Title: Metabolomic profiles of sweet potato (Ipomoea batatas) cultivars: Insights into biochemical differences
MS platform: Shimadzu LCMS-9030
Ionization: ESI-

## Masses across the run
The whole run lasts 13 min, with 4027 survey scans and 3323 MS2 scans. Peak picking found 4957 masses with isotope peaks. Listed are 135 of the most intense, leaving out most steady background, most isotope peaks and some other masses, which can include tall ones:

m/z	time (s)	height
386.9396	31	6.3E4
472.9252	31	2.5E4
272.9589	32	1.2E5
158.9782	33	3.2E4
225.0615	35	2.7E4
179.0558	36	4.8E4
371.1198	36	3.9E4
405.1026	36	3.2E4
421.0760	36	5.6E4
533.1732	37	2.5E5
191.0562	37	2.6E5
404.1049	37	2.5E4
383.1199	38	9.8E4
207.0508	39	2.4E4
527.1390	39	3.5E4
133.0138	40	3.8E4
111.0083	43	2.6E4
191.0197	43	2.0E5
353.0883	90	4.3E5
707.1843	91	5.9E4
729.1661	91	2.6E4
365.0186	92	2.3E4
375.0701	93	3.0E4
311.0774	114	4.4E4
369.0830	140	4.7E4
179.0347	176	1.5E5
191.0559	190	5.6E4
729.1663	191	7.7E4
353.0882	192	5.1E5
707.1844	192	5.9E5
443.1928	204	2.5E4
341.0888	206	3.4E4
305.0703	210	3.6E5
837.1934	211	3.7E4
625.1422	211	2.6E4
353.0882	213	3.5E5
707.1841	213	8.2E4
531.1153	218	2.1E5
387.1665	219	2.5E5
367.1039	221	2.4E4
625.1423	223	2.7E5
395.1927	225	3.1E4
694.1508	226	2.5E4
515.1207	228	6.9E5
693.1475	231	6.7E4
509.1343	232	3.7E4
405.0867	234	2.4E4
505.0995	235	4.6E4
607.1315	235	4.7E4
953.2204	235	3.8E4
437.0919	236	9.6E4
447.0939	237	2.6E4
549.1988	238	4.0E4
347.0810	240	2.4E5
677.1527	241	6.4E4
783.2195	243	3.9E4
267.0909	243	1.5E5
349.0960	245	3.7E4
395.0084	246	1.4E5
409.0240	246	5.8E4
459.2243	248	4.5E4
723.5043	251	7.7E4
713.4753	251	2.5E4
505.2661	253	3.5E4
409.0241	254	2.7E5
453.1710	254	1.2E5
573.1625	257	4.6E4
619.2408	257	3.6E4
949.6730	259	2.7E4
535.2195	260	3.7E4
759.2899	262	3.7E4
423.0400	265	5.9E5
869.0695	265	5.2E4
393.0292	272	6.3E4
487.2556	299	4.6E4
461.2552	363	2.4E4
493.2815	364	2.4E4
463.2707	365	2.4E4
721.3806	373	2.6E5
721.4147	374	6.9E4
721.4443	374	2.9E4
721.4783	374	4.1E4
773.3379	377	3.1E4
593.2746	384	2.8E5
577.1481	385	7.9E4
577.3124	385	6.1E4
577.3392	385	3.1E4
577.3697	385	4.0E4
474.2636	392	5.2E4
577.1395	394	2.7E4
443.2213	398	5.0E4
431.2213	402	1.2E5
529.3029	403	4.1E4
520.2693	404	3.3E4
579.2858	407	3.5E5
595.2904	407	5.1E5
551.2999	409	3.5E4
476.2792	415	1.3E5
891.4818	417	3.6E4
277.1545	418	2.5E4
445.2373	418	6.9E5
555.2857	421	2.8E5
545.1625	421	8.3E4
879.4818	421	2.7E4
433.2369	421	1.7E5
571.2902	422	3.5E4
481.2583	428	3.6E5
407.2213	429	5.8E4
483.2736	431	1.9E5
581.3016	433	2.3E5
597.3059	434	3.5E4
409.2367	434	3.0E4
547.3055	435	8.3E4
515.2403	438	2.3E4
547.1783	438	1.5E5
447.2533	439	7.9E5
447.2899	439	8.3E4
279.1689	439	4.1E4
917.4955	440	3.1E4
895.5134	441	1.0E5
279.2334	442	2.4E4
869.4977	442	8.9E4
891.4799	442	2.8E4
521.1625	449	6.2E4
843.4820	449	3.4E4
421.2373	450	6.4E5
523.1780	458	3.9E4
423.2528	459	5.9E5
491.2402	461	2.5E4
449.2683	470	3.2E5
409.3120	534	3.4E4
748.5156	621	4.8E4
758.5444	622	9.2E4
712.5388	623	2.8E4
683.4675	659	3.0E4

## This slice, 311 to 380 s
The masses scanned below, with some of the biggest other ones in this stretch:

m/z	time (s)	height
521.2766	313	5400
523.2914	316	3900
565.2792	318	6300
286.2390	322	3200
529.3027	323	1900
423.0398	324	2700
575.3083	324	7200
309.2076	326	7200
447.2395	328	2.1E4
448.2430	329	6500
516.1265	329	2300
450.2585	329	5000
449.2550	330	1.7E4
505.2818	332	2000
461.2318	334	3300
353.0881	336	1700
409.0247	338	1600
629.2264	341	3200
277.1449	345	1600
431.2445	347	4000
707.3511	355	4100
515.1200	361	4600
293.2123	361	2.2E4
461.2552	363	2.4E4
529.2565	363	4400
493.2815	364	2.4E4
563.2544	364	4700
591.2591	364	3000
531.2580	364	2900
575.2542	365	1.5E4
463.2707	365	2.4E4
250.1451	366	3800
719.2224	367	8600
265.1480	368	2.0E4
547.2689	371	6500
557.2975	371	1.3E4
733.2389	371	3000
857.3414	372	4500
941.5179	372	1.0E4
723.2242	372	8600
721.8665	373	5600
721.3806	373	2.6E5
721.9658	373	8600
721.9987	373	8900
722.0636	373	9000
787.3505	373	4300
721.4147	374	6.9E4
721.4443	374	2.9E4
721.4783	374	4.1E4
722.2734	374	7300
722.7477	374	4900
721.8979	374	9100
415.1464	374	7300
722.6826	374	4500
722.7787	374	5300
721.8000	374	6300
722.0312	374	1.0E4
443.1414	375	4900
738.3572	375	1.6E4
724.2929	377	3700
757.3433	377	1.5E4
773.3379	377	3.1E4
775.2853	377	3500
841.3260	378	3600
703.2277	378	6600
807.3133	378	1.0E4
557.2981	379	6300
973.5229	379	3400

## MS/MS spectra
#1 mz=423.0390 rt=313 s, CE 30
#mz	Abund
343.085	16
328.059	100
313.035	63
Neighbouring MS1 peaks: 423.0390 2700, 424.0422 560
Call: Ion C18H15O10S-, likely [M-H]- of C18H16O10S; structure open. Class: Flavonoids.
Peak assignments:
313.035 = C16H9O7-
328.059 = C17H12O7-•
Possible structures for C18H16O10S [M-H]- (probability):
Mikanin 3-O-sulfate, COc1ccc(-c2oc3cc(OC)c(OC)c(O)c3c(=O)c2OS(=O)(=O)O)cc1: 0.06
Quercetin 7,3',4'-trimethyl ether 3-sulfate, COc1cc(O)c2c(=O)c(OS(=O)(=O)O)c(-c3ccc(OC)c(OC)c3)oc2c1: 0.04
COc1ccc(-c2oc3cc(OS(=O)(=O)O)c(OC)c(O)c3c(=O)c2OC)cc1 (in silico): 0.04
none of these: 0.86

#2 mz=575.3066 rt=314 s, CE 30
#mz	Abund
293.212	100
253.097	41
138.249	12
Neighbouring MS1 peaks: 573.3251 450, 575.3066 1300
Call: A weak lead: MGMG 18:3;O, C27H46O10, [M+HCOO]-.
Peak assignments:
293.212 = C18H29O3-

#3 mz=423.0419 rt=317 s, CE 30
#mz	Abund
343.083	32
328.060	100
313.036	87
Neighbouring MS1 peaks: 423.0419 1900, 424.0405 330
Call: Ion C18H15O10S-, likely [M-H]- of C18H16O10S; structure open. Class: Flavonoids.
Peak assignments:
313.036 = C16H9O7-
343.083 = C18H15O7-
Possible structures for C18H16O10S [M-H]- (probability):
Mikanin 3-O-sulfate, COc1ccc(-c2oc3cc(OC)c(OC)c(O)c3c(=O)c2OS(=O)(=O)O)cc1: 0.06
Quercetin 7,3',4'-trimethyl ether 3-sulfate, COc1cc(O)c2c(=O)c(OS(=O)(=O)O)c(-c3ccc(OC)c(OC)c3)oc2c1: 0.04
COc1ccc(-c2oc3cc(OS(=O)(=O)O)c(OC)c(O)c3c(=O)c2OC)cc1 (in silico): 0.04
none of these: 0.86

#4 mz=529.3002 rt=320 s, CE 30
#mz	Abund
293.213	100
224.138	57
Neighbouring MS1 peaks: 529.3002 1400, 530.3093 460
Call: Comes out with scan 2, and together they fit one molecule, C27H46O10, as [M+HCOO]- there and [M-H]- here. The ion is then C27H45O10-.
Peak assignments:
293.213 = C18H29O3-

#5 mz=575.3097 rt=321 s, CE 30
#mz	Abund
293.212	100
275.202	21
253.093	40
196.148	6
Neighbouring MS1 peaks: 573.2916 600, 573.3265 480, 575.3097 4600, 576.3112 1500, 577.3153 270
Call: The ion is C28H47O12-. Class: Fatty Acyls.
Peak assignments:
253.093 = C9H17O8-
275.202 = C18H27O2-
293.212 = C18H29O3-

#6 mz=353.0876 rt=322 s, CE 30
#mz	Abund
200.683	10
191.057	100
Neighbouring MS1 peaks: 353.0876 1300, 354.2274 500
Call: The ion is C16H17O9-. This scan alone may not settle the call.

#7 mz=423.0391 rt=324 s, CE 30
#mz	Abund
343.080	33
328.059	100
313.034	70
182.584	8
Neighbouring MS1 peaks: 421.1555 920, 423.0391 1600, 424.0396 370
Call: Ion C18H15O10S-, likely [M-H]- of C18H16O10S; structure open. Class: Flavonoids.
Peak assignments:
313.034 = C16H9O7-
328.059 = C17H12O7-•
Possible structures for C18H16O10S [M-H]- (probability):
Mikanin 3-O-sulfate, COc1ccc(-c2oc3cc(OC)c(OC)c(O)c3c(=O)c2OS(=O)(=O)O)cc1: 0.06
Quercetin 7,3',4'-trimethyl ether 3-sulfate, COc1cc(O)c2c(=O)c(OS(=O)(=O)O)c(-c3ccc(OC)c(OC)c3)oc2c1: 0.04
COc1ccc(-c2oc3cc(OS(=O)(=O)O)c(OC)c(O)c3c(=O)c2OC)cc1 (in silico): 0.04
none of these: 0.86

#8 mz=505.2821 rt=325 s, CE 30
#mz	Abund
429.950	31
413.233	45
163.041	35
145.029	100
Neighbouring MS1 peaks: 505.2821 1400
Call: Ion C28H41O8-, likely [M-H]- of C28H42O8; structure open. This scan alone may not settle the call.
Peak assignments:
145.029 = C9H5O2-
413.233 = C25H33O5-

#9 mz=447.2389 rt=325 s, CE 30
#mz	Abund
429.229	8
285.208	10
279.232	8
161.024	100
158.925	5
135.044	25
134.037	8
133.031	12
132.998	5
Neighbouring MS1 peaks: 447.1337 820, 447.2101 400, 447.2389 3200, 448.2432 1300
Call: Ion C25H35O7-, likely [M-H]- of C25H36O7; structure open.
Peak assignments:
135.044 = C8H7O2-
161.024 = C9H5O3-
279.232 = C18H31O2-
285.208 = C16H29O4-
429.229 = C25H33O6-

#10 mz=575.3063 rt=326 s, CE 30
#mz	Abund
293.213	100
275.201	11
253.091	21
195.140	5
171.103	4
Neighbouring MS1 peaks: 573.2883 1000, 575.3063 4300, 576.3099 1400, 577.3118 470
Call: The ion is C28H47O12-. Class: Fatty Acyls.
Peak assignments:
275.201 = C18H27O2-
293.213 = C18H29O3-

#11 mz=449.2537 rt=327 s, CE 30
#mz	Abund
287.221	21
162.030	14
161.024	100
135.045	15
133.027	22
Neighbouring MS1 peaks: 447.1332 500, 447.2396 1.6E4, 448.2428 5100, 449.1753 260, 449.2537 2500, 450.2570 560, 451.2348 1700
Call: The ion is C25H37O7-. Class: Cinnamic acids and derivatives.
Peak assignments:
135.045 = C8H7O2-
161.024 = C9H5O3-

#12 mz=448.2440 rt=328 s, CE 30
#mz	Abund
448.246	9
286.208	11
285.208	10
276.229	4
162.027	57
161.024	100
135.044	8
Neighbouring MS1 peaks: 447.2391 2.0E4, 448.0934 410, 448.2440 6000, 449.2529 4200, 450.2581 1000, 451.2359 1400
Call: Ion C25H35O7-, likely [M-H]- of C25H36O7; structure open. What was isolated is the M+1 isotope of that ion.

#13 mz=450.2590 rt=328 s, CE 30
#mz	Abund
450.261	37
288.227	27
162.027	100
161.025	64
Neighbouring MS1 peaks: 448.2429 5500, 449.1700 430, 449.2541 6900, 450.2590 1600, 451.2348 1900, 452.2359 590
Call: The ion is C25H37O7-. What was isolated is the M+1 isotope of that ion.

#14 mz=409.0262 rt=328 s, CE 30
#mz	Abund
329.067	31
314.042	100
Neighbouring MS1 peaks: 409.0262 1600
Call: Best ion formula, uncertain: C17H13O10S-.
Peak assignments:
314.042 = C16H10O7-•
329.067 = C17H13O7-
Possible structures for C17H14O10S [M-H]- (probability):
6-Hydroxykaempferol 7,4'-dimethyl ether 3-sulfate, COc1ccc(-c2oc3cc(OC)c(O)c(O)c3c(=O)c2OS(=O)(=O)O)cc1: 0.13
Rhamnazin 3-O-sulfate, COc1cc(O)c2c(=O)c(OS(=O)(=O)O)c(-c3ccc(O)c(OC)c3)oc2c1: 0.11
none of these: 0.76

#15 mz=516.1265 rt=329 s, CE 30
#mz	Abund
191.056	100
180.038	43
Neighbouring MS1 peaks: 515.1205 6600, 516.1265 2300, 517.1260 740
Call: Tentatively 3,4-di-O-caffeoylquinic acid, O=C(C=Cc1ccc(O)c(O)c1)OC1CC(O)(C(=O)O)CC(O)C1OC(=O)C=Cc1ccc(O)c(O)c1 (C25H24O12, [M-H]-). Class: Organooxygen compounds. What was isolated is the M+1 isotope of that ion.

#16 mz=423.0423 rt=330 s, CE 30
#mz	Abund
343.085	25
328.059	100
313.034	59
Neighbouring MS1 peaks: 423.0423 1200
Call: Ion C18H15O10S-, likely [M-H]- of C18H16O10S; structure open. Class: Flavonoids.
Peak assignments:
328.059 = C17H12O7-•
Possible structures for C18H16O10S [M-H]- (probability):
Mikanin 3-O-sulfate, COc1ccc(-c2oc3cc(OC)c(OC)c(O)c3c(=O)c2OS(=O)(=O)O)cc1: 0.06
Quercetin 7,3',4'-trimethyl ether 3-sulfate, COc1cc(O)c2c(=O)c(OS(=O)(=O)O)c(-c3ccc(OC)c(OC)c3)oc2c1: 0.04
COc1ccc(-c2oc3cc(OS(=O)(=O)O)c(OC)c(O)c3c(=O)c2OC)cc1 (in silico): 0.04
none of these: 0.86

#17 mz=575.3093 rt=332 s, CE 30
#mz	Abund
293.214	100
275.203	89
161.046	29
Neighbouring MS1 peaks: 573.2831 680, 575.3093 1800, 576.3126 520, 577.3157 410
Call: The ion is C28H47O12-. This scan alone may not settle the call.

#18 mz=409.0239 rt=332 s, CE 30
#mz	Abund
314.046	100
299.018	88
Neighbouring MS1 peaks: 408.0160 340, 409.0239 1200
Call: Best ion formula, uncertain: C17H13O10S-. This scan alone may not settle the call. Some main peaks are unassigned, so the spectrum may be mixed.

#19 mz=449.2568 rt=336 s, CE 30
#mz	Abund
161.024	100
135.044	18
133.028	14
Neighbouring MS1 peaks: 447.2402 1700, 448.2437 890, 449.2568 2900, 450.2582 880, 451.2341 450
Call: Ion C25H37O7-, likely [M-H]- of C25H38O7; structure open. Class: Cinnamic acids and derivatives.
Peak assignments:
135.044 = C8H7O2-
161.024 = C9H5O3-

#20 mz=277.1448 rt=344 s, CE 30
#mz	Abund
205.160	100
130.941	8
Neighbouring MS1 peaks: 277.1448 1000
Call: Ion C16H21O4-, likely [M-H]- of C16H22O4; structure open. This scan alone may not settle the call.
Peak assignments:
205.160 = C14H21O-
Possible structures for C16H22O4 [M-H]- (probability):
CC1(C)CCCC2(C)C3C(=CCC12)C(=O)OC3OC=O: 0.11
Octyl hydrogen phthalate, CCCCCCCCOC(=O)c1ccccc1C(=O)O: 0.03
CC1=C(C(=O)C(=O)O)C(C)(C=O)CC2CC(C)(C)CC12: 0.03
none of these: 0.83

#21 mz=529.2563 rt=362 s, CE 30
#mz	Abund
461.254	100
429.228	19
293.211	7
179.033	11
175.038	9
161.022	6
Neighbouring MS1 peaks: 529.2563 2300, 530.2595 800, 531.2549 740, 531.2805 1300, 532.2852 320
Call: Best ion formula, uncertain: C27H42ClO8-. Another ion of the same compound would help confirm this.
Peak assignments:
293.211 = C18H29O3-
429.228 = C25H33O6-
461.254 = C26H37O7-

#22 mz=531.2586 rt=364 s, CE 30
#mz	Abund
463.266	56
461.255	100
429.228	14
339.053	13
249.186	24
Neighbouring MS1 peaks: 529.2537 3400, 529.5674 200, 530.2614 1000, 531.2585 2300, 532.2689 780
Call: Best ion formula, uncertain: C27H40NaO9-. Another ion of the same compound would help confirm this.
Peak assignments:
249.186 = C16H25O2-
429.228 = C25H33O6-
461.255 = C26H37O7-

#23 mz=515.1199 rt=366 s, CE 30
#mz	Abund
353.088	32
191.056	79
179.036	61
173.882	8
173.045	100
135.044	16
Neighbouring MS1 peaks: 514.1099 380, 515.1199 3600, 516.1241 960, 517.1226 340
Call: C25H24O12, seen as [M-H]-. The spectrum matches 3,4-di-O-caffeoylquinic acid, O=C(C=Cc1ccc(O)c(O)c1)OC1CC(O)(C(=O)O)CC(O)C1OC(=O)C=Cc1ccc(O)c(O)c1 (MSI level 2). The spectrum does not separate it from Isochlorogenic acid A (O=C(C=Cc1ccc(O)c(O)c1)OC1CC(O)(C(=O)O)CC(OC(=O)C=Cc2ccc(O)c(O)c2)C1O). Compound class: Organooxygen compounds.
Peak assignments:
135.044 = C8H7O2-
173.045 = C7H9O5-
179.036 = C9H7O4-
191.056 = C7H11O6-
353.088 = C16H17O9-

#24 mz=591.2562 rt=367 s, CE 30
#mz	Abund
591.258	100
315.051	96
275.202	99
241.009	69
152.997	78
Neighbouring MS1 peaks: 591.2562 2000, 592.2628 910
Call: The ion is C27H44O12P-. Class: Glycerophospholipids.
Peak assignments:
275.202 = C18H27O2-
315.051 = C16H11O7-
591.258 = C27H44O12P- precursor

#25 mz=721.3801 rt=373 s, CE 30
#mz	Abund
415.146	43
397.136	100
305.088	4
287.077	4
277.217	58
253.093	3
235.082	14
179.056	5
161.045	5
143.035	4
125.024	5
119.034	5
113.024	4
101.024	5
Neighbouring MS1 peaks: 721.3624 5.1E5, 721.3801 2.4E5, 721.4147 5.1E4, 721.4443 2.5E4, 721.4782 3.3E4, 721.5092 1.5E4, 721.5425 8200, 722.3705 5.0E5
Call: Ranked ion formulas (unconfirmed): C38H57O13-, score 0.65. The first would be C38H58O13 as [M-H]-. Under C38H57O13-: fragment formulas: 415.146 C15H27O13-, 397.136 C15H25O12-, 305.088 C12H17O9-, 277.217 C18H29O2-, 235.082 C9H15O7-, 179.056 C6H11O6-, 161.045 C6H9O5-, 143.035 C6H7O4-, 125.024 C6H5O3-, 119.034 C4H7O4-, 101.024 C4H5O3-. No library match. The spectrum may be mixed.

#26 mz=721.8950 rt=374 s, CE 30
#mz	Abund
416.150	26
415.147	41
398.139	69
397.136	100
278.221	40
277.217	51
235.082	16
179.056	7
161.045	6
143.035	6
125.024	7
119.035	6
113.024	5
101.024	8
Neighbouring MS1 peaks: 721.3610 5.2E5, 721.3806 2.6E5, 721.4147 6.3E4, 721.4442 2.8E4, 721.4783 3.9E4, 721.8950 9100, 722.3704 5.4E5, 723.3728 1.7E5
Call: By mass alone: 113.024 C5H5O3-, 101.024 C4H5O3-. Formula: undetermined. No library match. The spectrum may be mixed.

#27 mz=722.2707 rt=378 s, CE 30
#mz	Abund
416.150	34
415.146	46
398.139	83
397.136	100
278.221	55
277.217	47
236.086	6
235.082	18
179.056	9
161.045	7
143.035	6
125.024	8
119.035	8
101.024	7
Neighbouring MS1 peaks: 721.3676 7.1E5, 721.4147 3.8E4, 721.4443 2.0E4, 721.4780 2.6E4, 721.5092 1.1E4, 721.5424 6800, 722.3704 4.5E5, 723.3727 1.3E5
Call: Likely multiply charged ion. Another ion of the same compound would help confirm this. The spectrum may be mixed.

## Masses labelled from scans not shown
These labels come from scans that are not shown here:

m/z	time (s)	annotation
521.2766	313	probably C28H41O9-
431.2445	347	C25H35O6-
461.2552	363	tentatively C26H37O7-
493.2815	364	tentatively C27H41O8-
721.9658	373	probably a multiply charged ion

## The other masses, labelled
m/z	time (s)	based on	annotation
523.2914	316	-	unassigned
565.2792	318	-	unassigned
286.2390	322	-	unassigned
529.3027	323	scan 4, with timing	probably [M-H]- of the molecule that gives 575.3083 (tentatively MGMG 18:3;O)
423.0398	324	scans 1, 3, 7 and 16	probably C18H16O10S [M-H]-
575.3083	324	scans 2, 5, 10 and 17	tentatively MGMG 18:3;O, C27H46O10 [M+HCOO]-
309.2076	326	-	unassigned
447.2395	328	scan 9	probably C25H36O7 [M-H]-
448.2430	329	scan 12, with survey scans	probably an isotope peak of 447.2395
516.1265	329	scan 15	perhaps an isotope peak of C25H23O12-
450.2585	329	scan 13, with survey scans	probably an isotope peak of 449.2550
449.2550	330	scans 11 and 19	probably C25H38O7 [M-H]-
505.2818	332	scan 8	probably C28H42O8 [M-H]-
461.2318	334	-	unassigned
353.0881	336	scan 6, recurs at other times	probably C16H17O9- (perhaps background, or a peak's tail)
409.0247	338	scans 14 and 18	tentatively C17H13O10S-
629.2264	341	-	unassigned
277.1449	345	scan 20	probably C16H22O4 [M-H]-
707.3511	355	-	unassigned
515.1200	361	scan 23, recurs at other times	putatively 3,4-di-O-caffeoylquinic acid or an isomer, C25H24O12 [M-H]- (perhaps background, or a peak's tail)
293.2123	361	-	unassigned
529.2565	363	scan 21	tentatively C27H42ClO8-
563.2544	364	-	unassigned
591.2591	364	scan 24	C27H44O12P-
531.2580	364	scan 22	tentatively C27H40NaO9-
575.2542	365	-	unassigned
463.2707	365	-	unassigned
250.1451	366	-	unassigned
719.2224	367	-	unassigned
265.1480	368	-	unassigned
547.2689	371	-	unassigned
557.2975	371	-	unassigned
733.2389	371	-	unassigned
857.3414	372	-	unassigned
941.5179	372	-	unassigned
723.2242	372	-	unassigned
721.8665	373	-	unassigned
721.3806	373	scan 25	unassigned
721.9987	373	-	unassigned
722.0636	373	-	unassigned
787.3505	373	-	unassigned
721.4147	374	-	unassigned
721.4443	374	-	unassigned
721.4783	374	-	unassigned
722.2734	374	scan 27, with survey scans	probably an isotope peak of 721.6080
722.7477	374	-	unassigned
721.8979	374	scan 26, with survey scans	probably an isotope peak of 721.2351
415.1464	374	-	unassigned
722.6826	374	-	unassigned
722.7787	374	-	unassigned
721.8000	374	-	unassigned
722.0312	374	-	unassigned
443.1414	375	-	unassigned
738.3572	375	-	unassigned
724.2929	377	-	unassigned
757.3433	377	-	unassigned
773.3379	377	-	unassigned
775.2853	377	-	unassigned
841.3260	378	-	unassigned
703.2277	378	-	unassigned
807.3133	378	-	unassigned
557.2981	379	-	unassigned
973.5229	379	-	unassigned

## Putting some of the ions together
- At 324 s, 2 masses probably come from one molecule, tentatively MGMG 18:3;O (C27H46O10): 575.3083 [M+HCOO]- and 529.3027 [M-H]-.